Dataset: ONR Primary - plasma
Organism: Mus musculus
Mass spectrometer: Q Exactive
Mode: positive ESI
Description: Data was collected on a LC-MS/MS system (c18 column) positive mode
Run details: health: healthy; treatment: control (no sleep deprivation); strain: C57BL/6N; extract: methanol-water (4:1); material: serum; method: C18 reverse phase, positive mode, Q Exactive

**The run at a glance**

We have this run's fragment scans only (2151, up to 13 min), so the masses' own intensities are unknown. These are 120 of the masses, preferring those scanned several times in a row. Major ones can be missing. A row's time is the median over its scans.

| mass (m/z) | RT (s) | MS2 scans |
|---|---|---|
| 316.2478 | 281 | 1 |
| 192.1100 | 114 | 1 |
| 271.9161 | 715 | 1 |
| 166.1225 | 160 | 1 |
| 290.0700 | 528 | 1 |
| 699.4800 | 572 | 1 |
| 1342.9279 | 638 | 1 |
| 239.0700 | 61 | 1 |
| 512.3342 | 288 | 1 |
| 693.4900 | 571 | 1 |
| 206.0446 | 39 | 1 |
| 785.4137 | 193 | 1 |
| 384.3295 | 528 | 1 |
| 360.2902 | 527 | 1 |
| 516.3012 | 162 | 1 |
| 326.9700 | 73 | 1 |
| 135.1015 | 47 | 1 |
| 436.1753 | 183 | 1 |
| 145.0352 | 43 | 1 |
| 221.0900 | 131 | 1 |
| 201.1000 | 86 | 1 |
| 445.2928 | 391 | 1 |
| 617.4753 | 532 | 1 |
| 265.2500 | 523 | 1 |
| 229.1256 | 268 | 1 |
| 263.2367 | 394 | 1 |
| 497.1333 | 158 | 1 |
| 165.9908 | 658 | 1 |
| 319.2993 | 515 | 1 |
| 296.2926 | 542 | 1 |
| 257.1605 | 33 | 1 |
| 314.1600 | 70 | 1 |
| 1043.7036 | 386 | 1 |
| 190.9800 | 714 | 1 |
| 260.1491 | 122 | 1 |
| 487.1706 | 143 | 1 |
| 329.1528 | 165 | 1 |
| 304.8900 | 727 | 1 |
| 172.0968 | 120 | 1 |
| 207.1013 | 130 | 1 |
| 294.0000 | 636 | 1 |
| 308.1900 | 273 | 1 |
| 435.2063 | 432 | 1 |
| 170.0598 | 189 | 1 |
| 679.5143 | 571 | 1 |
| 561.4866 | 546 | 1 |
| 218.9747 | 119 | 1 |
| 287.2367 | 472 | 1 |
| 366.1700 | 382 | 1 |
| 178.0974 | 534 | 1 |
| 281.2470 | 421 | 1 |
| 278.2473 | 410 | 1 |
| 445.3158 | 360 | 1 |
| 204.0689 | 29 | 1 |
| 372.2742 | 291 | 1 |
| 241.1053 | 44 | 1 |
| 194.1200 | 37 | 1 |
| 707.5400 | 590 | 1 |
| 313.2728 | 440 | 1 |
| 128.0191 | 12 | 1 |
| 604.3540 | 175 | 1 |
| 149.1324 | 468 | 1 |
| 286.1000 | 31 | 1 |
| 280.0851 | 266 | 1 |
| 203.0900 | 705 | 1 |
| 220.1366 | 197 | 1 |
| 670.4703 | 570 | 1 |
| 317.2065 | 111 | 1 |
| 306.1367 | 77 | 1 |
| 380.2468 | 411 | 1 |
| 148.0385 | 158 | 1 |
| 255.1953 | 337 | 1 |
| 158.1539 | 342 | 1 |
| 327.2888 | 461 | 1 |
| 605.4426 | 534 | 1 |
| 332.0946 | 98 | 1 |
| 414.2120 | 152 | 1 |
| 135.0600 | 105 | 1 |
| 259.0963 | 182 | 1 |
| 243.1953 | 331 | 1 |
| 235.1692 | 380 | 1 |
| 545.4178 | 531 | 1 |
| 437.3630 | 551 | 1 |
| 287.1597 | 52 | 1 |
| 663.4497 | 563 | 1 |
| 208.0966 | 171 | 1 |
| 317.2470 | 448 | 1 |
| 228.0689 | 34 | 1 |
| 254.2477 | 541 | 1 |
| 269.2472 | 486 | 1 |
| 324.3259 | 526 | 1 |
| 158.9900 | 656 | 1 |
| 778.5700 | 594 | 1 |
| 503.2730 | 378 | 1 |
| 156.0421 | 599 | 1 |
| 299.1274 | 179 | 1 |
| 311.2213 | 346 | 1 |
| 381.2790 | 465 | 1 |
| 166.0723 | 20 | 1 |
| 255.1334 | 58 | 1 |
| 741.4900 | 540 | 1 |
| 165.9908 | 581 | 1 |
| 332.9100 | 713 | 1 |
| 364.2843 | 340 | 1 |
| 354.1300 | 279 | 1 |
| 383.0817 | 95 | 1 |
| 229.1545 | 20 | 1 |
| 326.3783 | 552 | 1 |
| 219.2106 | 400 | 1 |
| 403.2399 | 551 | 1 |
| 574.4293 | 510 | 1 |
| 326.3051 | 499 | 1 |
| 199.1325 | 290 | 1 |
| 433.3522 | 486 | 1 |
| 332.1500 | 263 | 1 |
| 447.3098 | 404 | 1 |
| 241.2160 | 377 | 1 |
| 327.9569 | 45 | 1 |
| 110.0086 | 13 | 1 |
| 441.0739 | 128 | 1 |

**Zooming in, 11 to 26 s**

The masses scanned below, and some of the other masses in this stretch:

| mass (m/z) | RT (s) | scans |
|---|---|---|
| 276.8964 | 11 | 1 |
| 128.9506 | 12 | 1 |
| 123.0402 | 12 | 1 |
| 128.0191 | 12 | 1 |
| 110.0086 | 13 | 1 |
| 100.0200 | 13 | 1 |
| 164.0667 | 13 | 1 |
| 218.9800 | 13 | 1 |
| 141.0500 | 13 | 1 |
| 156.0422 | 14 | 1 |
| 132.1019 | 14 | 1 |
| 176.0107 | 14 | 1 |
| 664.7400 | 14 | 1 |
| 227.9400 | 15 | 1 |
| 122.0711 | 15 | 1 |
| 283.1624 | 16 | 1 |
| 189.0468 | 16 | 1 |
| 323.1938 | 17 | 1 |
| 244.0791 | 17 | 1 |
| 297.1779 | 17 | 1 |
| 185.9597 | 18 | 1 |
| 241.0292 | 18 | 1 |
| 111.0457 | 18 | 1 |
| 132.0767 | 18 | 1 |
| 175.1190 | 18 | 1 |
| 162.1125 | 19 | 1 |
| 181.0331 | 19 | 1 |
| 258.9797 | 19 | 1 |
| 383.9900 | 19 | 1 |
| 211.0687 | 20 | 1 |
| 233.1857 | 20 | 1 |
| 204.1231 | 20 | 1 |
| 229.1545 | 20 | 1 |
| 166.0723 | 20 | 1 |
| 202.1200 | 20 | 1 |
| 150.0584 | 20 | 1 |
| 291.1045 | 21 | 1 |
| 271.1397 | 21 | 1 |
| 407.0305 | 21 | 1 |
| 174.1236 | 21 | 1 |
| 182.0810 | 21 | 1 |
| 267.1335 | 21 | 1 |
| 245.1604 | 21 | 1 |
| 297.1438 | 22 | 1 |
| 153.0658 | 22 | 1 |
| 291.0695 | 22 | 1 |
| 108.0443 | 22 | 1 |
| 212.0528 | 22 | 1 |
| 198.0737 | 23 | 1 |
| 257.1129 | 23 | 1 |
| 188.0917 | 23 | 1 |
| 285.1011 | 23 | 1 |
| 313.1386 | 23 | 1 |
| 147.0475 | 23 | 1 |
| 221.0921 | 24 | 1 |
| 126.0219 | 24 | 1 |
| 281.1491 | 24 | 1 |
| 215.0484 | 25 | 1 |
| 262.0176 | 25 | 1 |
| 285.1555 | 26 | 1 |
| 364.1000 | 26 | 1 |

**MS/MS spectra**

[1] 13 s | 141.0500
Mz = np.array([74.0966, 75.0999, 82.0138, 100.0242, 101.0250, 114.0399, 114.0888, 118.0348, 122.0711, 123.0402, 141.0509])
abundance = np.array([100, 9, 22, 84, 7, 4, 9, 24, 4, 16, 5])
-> Neutral losses: H2O to 123.0402. No confident formula. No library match.

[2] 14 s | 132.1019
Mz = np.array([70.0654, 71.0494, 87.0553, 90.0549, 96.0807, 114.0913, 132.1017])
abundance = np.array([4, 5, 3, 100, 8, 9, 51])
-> Ion C6H14NO2+, likely [M+H]+ of C6H13NO2; structure open. Estimated probability 0.95. Likely class: Carboxylic acids and derivatives.
Candidates for C6H13NO2 [M+H]+, with the chance of each:
  2-(propan-2-ylamino)propanoic acid, CC(C)NC(C)C(=O)O (5%)
  Leucine, CC(C)CC(N)C(=O)O (5%)
  none of these (90%)
Peaks:
  132.1017 precursor
  114.0913 C6H12NO+
  96.0807 C6H10N+
  90.0549 C3H8NO2+
  71.0494 C4H7O+

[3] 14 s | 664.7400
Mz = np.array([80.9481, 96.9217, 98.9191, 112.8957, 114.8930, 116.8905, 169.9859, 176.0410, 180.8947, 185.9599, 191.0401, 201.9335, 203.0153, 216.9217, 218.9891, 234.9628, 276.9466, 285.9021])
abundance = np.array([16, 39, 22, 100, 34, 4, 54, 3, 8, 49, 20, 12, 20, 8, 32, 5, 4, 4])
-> Likely inorganic or metal-containing ion. Estimated probability 0.65.

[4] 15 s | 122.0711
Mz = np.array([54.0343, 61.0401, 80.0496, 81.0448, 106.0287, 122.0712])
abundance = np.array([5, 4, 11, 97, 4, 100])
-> Ion formula C6H8N3+; adduct and structure open. Estimated probability 1.00.
Peaks:
  122.0712 precursor
  81.0448 C4H5N2+
  80.0496 C5H6N+
  54.0343 C3H4N+

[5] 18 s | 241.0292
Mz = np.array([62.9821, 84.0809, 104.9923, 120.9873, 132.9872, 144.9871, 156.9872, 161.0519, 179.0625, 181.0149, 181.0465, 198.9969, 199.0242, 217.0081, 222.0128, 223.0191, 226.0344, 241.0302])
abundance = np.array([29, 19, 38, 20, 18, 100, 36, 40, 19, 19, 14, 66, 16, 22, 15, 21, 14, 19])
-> Neutral losses: H2O to 223.0191. No confident formula. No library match.

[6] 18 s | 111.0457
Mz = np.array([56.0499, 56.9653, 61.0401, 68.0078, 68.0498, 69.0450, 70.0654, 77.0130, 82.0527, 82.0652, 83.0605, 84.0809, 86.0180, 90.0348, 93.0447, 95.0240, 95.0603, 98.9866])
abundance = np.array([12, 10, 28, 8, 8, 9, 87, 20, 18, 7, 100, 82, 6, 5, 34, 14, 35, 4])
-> No confident formula. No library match.

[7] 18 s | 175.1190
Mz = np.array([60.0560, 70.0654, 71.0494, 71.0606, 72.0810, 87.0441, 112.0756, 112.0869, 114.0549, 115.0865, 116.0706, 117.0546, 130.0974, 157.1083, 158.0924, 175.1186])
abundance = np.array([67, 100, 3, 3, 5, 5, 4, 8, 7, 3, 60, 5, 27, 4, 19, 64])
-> Putatively Arginine (C6H14N4O2, [M+H]+): N=C(N)NCCCC(N)C(=O)O.
Peaks:
  175.1186 precursor
  158.0924 C6H12N3O2+
  157.1083 C6H13N4O+
  130.0974 C5H12N3O+
  116.0706 C5H10NO2+ (*CCCC(N)C(=O)O)
  115.0865 C5H11N2O+
  112.0869 C5H10N3+
  72.0810 C4H10N+
  70.0654 C4H8N+

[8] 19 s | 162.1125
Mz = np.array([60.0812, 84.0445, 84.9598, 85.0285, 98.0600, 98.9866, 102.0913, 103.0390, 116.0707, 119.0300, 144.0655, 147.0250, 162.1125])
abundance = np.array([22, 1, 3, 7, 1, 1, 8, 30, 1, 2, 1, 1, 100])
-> Ion formula C7H16NO3+; adduct and structure open. Estimated probability 1.00.
Peaks:
  162.1125 precursor
  103.0390 C4H7O3+
  102.0913 C5H12NO+
  98.0600 C5H8NO+
  85.0285 C4H5O2+
  84.0445 C4H6NO+
  60.0812 C3H10N+

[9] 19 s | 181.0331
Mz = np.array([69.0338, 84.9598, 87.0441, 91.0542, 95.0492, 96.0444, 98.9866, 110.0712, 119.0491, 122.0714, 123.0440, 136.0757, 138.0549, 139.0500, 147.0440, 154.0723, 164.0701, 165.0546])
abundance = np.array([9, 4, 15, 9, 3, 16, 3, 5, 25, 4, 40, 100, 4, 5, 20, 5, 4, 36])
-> By mass alone: 123.0440 C7H7O2+, 91.0542 C7H7+, 69.0338 C4H5O+. No confident formula. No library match.

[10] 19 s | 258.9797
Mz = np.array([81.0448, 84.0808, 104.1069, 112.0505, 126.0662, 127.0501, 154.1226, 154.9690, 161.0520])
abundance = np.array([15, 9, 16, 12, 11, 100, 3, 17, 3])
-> No confident formula. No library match.

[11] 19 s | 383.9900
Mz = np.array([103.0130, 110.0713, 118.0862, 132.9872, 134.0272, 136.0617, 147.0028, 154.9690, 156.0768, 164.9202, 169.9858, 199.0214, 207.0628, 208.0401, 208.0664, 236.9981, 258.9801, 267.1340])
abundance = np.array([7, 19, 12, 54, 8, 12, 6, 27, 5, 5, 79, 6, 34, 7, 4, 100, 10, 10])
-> By mass alone: 136.0617 C5H6N5+, 118.0862 C5H12NO2+, 110.0713 C5H8N3+. Often a marker: 110.0713 (histidine immonium); isomers are possible. No confident formula. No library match.

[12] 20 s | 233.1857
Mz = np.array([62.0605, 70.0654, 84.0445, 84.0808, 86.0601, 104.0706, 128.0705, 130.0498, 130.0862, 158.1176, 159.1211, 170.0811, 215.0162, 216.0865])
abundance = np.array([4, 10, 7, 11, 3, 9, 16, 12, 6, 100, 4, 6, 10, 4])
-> Ion C11H25N2O3+, likely [M+H]+ of C11H24N2O3; structure open. Estimated probability 0.73.
Peaks:
  158.1176 C8H16NO2+
  130.0862 C6H12NO2+
  128.0705 C6H10NO2+
  104.0706 C4H10NO2+
  84.0808 C5H10N+
  84.0445 C4H6NO+
  70.0654 C4H8N+

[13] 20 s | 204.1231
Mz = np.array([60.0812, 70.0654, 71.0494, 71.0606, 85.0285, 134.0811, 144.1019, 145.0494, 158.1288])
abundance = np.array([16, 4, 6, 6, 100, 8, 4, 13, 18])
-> Ion formula C9H18NO4+; adduct and structure open. Estimated probability 1.00.
Peaks:
  145.0494 C6H9O4+
  134.0811 C5H12NO3+
  85.0285 C4H5O2+
  71.0494 C4H7O+
  60.0812 C3H10N+

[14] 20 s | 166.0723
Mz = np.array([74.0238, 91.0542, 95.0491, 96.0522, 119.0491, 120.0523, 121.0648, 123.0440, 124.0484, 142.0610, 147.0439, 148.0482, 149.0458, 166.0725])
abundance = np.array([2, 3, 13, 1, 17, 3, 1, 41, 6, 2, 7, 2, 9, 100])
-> Best ion formula, uncertain: C6H8N5O+.

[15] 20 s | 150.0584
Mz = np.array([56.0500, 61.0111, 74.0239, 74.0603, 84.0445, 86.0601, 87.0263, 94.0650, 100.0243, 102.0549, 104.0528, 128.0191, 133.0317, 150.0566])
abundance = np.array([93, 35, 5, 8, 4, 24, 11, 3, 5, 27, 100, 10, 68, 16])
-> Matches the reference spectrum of Methionine. Formula C5H11NO2S, ion [M+H]+, structure CSCCC(N)C(=O)O.
Peaks:
  150.0566 precursor
  133.0317 C5H9O2S+
  104.0528 C4H10NS+
  102.0549 C4H8NO2+
  87.0263 C4H7S+
  84.0445 C4H6NO+
  74.0603 C3H8NO+
  74.0239 C2H4NO2+
  61.0111 C2H5S+
  56.0500 C3H6N+

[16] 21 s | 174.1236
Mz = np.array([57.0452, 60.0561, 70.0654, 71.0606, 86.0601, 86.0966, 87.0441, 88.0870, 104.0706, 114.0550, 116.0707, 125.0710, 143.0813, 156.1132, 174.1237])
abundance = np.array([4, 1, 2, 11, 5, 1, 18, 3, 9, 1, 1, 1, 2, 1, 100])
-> Ion C7H16N3O2+, likely [M+H]+ of C7H15N3O2; structure open. Estimated probability 0.91.
Candidates for C7H15N3O2 [M+H]+, with the chance of each:
  4-[[amino(dimethylamino)methylidene]amino]butanoic acid, CN(C)C(N)=NCCCC(=O)O (13%)
  none of these (87%)
Peaks:
  174.1237 precursor
  143.0813 C6H11N2O2+
  125.0710 C6H9N2O+
  116.0707 C5H10NO2+
  114.0550 C5H8NO2+
  104.0706 C4H10NO2+
  88.0870 C3H10N3+
  87.0441 C4H7O2+
  86.0601 C4H8NO+
  71.0606 C3H7N2+
  70.0654 C4H8N+
  57.0452 C2H5N2+

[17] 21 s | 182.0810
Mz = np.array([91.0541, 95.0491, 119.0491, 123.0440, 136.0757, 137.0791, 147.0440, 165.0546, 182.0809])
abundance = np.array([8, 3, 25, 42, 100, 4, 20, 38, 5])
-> Putatively Tyrosine (C9H11NO3, [M+H]+): NC(Cc1ccc(O)cc1)C(=O)O.
Peaks:
  182.0809 precursor
  165.0546 C9H9O3+
  147.0440 C9H7O2+
  136.0757 C8H10NO+
  123.0440 C7H7O2+
  119.0491 C8H7O+
  95.0491 C6H7O+
  91.0541 C7H7+

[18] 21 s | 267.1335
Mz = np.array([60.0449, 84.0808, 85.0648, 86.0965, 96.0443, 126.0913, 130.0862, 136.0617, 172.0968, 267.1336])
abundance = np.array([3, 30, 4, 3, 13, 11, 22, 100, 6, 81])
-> Ion formula C13H19N2O4+; adduct and structure open. This scan alone may not settle the call.

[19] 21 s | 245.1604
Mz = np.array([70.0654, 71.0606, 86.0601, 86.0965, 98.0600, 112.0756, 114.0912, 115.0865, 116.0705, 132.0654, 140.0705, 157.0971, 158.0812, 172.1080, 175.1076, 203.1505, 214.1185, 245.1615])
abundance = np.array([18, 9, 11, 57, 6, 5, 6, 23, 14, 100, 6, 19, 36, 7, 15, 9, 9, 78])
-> Best ion formula, uncertain: C10H21N4O3+. The call may need more than this one scan. Estimated probability 0.75.
Peaks:
  245.1615 precursor
  214.1185 C9H16N3O3+
  203.1505 C8H19N4O2+
  175.1076 C7H15N2O3+
  172.1080 C7H14N3O2+
  158.0812 C7H12NO3+
  157.0971 C7H13N2O2+
  140.0705 C7H10NO2+
  132.0654 C5H10NO3+
  116.0705 C5H10NO2+
  115.0865 C5H11N2O+
  114.0912 C6H12NO+
  112.0756 C6H10NO+
  98.0600 C5H8NO+
  86.0965 C5H12N+
  86.0601 C4H8NO+
  71.0606 C3H7N2+
  70.0654 C4H8N+

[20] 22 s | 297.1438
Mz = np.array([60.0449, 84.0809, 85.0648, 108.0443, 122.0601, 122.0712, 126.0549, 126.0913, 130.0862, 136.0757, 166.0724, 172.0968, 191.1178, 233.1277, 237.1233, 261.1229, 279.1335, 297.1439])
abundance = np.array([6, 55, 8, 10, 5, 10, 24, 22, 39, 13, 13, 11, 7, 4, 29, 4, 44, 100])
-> Ion formula C14H21N2O5+; adduct and structure open. Estimated probability 1.00. Likely class: Carboxylic acids and derivatives.
Candidates, with the chance of each:
  CC(=O)NC(CCCC[n+]1ccc(CO)c(O)c1)C(=O)O as [M]+ (10%)
  CC(=O)NC(CCCC[n+]1cc(O)cc(CO)c1)C(=O)O as [M]+ (8%)
  CC(=O)NC(CCCC[n+]1cc([O-])ccc1CO)C(=O)O as [M]+ (7%)
  none of these (75%)
Peaks:
  297.1439 precursor
  279.1335 C14H19N2O4+
  261.1229 C14H17N2O3+
  237.1233 C12H17N2O3+
  233.1277 C13H17N2O2+
  191.1178 C11H15N2O+
  172.0968 C8H14NO3+
  136.0757 C8H10NO+
  130.0862 C6H12NO2+
  126.0913 C7H12NO+
  126.0549 C6H8NO2+
  122.0601 C7H8NO+
  108.0443 C6H6NO+
  85.0648 C5H9O+
  84.0809 C5H10N+
  60.0449 C2H6NO+

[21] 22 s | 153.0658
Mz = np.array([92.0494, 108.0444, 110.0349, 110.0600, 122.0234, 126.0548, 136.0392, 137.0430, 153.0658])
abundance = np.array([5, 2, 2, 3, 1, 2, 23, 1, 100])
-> [M+H]+ of C7H8N2O2: N1-Methyl-2-pyridone-5-carboxamide, Cn1cc(C(N)=O)ccc1=O. Estimated probability 0.94. Likely class: Pyridines and derivatives.
Candidates for C7H8N2O2 [M+H]+, with the chance of each:
  N1-Methyl-2-pyridone-5-carboxamide, Cn1cc(C(N)=O)ccc1=O (94%)
  none of these (6%)
Peaks:
  153.0658 precursor
  136.0392 C7H6NO2+
  126.0548 C6H8NO2+
  122.0234 C6H4NO2+
  110.0600 C6H8NO+
  108.0444 C6H6NO+
  92.0494 C6H6N+

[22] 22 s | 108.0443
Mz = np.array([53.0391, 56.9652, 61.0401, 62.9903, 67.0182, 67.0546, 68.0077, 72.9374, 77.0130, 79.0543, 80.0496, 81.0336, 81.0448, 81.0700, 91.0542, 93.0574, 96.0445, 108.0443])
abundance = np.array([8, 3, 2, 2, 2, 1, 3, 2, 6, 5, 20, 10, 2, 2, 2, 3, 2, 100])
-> Ion formula C6H6NO+; adduct and structure open. Possibly formed in the source. Estimated probability 1.00.
Peaks:
  108.0443 precursor
  81.0336 C5H5O+
  80.0496 C5H6N+
  67.0182 C4H3O+
  53.0391 C4H5+

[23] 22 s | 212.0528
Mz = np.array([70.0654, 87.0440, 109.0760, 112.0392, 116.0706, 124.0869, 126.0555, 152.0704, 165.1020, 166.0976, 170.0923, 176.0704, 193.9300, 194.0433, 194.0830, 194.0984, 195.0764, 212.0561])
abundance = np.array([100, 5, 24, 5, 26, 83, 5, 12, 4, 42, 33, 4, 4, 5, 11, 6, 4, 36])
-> Best ion formula, uncertain: C7H11NNaO5+. The call may need more than this one scan. Some main peaks are unassigned, so the spectrum may be mixed.

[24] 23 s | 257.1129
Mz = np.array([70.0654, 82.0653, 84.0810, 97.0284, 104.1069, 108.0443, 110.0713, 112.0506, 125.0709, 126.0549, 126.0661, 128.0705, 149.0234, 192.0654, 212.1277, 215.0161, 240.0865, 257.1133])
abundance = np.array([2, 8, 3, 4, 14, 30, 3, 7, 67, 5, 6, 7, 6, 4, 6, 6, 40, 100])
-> [M+H]+ of C11H16N2O5; best candidate, uncertain: 1-(beta-Ribofuranosyl)-1,4-dihydronicotinamide, NC(=O)C1=CN(C2OC(CO)C(O)C2O)C=CC1. Estimated probability 0.51.
Candidates for C11H16N2O5 [M+H]+, with the chance of each:
  1-(beta-Ribofuranosyl)-1,4-dihydronicotinamide, NC(=O)C1=CN(C2OC(CO)C(O)C2O)C=CC1 (51%)
  O=C(NC1OC(CO)C(O)C1O)C1=CN=CCC1 (4%)
  none of these (45%)
Peaks:
  257.1133 precursor
  240.0865 C11H14NO5+
  192.0654 C10H10NO3+
  149.0234 C8H5O3+
  128.0705 C6H10NO2+
  126.0549 C6H8NO2+
  125.0709 C6H9N2O+
  108.0443 C6H6NO+
  104.1069 C5H14NO+
  97.0284 C5H5O2+
  84.0810 C5H10N+
  82.0653 C5H8N+

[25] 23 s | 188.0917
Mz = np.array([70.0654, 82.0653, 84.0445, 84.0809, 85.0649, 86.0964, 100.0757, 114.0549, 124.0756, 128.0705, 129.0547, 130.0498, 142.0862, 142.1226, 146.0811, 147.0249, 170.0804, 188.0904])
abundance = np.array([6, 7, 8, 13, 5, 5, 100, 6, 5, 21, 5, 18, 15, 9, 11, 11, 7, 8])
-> Ion C8H14NO4+, likely [M+H]+ of C8H13NO4; structure open. Estimated probability 0.79.
Peaks:
  188.0904 precursor
  170.0804 C8H12NO3+
  146.0811 C6H12NO3+
  142.0862 C7H12NO2+
  130.0498 C5H8NO3+
  129.0547 C6H9O3+
  128.0705 C6H10NO2+
  124.0756 C7H10NO+
  114.0549 C5H8NO2+
  100.0757 C5H10NO+
  86.0964 C5H12N+
  85.0649 C5H9O+
  84.0809 C5H10N+
  84.0445 C4H6NO+
  82.0653 C5H8N+
  70.0654 C4H8N+

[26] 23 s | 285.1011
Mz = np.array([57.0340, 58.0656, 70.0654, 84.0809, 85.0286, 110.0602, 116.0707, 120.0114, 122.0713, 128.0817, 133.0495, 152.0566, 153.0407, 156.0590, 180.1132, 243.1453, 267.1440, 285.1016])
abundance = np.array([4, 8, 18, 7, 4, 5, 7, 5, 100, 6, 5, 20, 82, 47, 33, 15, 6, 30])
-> Neutral losses: C5H7NO3 to 156.0590. By mass alone: 133.0495 C5H9O4+, 128.0817 C5H10N3O+, 122.0713 C6H8N3+, 116.0707 C5H10NO2+, 84.0809 C5H10N+, 70.0654 C4H8N+, 58.0656 C3H8N+. Often a marker: 70.0654 (proline immonium); isomers are possible. Ranked ion formulas (unconfirmed): C11H17N4O3S+ 0.34. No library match.

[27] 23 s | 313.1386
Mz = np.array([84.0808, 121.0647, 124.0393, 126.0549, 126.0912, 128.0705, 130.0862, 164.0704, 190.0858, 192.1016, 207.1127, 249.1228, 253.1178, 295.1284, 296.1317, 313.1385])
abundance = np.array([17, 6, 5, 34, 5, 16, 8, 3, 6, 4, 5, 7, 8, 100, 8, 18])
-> Ion C14H21N2O6+, likely [M+H]+ of C14H20N2O6; structure open. Estimated probability 0.90. Likely class: Carboxylic acids and derivatives.
Peaks:
  313.1385 precursor
  295.1284 C14H19N2O5+
  253.1178 C12H17N2O4+
  249.1228 C13H17N2O3+
  207.1127 C11H15N2O2+
  190.0858 C11H12NO2+
  130.0862 C6H12NO2+
  128.0705 C6H10NO2+
  126.0912 C7H12NO+
  126.0549 C6H8NO2+
  124.0393 C6H6NO2+
  121.0647 C8H9O+
  84.0808 C5H10N+

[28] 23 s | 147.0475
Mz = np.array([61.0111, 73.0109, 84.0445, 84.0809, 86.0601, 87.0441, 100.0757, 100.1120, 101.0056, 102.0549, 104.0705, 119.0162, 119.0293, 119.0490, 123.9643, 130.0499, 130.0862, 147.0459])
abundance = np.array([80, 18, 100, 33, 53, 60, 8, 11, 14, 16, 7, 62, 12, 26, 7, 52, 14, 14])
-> Neutral losses: C2H4 to 119.0162, C2H6O to 101.0056. By mass alone: 87.0441 C4H7O2+, 86.0601 C4H8NO+, 84.0445 C4H6NO+. Often a marker: 84.0445 (glutamate or glutamine fragment); isomers are possible. No confident formula. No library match.

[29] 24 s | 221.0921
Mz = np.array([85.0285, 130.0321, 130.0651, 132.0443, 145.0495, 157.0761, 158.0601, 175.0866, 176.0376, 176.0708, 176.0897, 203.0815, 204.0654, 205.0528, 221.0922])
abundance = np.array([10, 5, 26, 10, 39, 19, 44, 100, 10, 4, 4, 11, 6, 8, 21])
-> Ion C11H13N2O3+, likely [M+H]+ of C11H12N2O3; structure open. Estimated probability 0.98.
Candidates for C11H12N2O3 [M+H]+, with the chance of each:
  Oxindolylalanine, NC(CC1C(=O)Nc2ccccc21)C(=O)O (33%)
  O=C(O)C1CC2(O)c3ccccc3NC2N1 (12%)
  O=CC1CC2(O)c3ccccc3NC2(O)N1 (5%)
  none of these (50%)
Peaks:
  221.0922 precursor
  204.0654 C11H10NO3+
  203.0815 C11H11N2O2+
  176.0708 C10H10NO2+
  175.0866 C10H11N2O+
  158.0601 C10H8NO+
  157.0761 C10H9N2+
  132.0443 C8H6NO+
  130.0651 C9H8N+
  85.0285 C4H5O2+

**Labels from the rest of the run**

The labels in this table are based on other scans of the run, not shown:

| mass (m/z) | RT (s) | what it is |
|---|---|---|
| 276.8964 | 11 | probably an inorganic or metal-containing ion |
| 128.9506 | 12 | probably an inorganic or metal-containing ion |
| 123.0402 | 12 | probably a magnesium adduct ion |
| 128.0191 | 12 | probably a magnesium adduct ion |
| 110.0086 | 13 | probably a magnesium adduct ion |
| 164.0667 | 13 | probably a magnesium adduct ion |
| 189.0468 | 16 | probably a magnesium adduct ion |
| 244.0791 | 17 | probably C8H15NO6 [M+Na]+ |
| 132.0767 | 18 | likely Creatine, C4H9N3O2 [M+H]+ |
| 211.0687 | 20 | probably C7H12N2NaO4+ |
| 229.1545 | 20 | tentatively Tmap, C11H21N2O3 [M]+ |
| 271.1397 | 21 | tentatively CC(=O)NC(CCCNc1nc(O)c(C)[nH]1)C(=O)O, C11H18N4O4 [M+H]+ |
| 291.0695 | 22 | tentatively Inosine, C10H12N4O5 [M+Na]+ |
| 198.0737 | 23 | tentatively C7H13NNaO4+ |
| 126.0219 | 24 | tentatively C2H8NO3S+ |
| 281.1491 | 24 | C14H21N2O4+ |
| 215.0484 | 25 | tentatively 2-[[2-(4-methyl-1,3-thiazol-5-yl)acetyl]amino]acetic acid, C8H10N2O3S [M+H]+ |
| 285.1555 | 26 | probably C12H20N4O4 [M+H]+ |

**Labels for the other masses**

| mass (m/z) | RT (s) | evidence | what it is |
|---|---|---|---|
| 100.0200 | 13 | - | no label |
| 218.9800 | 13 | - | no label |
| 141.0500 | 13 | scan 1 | no label |
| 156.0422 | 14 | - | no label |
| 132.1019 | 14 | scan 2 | probably C6H13NO2 [M+H]+ |
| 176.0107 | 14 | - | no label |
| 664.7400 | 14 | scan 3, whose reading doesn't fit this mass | no label |
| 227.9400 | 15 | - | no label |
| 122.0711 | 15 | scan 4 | C6H8N3+ |
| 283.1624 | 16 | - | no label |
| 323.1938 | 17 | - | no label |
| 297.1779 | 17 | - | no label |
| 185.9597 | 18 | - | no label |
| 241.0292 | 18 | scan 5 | no label |
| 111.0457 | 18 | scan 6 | no label |
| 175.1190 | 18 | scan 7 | putatively Arginine, C6H14N4O2 [M+H]+ |
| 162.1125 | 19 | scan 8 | C7H16NO3+ |
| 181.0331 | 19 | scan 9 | no label |
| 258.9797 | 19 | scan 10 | no label |
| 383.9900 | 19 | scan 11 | no label |
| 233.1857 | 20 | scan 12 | probably C11H24N2O3 [M+H]+ |
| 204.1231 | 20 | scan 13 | C9H18NO4+ |
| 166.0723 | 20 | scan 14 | tentatively C6H8N5O+ |
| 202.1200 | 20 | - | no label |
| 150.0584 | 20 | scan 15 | putatively Methionine, C5H11NO2S [M+H]+ |
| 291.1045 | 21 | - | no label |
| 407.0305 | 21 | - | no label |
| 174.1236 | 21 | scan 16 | probably C7H15N3O2 [M+H]+ |
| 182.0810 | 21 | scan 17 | putatively Tyrosine, C9H11NO3 [M+H]+ |
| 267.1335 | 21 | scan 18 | probably C13H19N2O4+ |
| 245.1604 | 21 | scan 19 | tentatively C10H21N4O3+ |
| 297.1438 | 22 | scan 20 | C14H21N2O5+ |
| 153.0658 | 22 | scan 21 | N1-Methyl-2-pyridone-5-carboxamide, C7H8N2O2 [M+H]+ |
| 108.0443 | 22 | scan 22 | C6H6NO+ |
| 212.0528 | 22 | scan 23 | tentatively C7H11NNaO5+ (the spectrum may be mixed) |
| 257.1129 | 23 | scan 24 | tentatively 1-(beta-Ribofuranosyl)-1,4-dihydronicotinamide, C11H16N2O5 [M+H]+ |
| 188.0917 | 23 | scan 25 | probably C8H13NO4 [M+H]+ |
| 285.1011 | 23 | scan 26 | no label |
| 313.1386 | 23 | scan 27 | probably C14H20N2O6 [M+H]+ |
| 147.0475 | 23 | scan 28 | no label |
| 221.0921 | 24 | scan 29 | probably C11H12N2O3 [M+H]+ |
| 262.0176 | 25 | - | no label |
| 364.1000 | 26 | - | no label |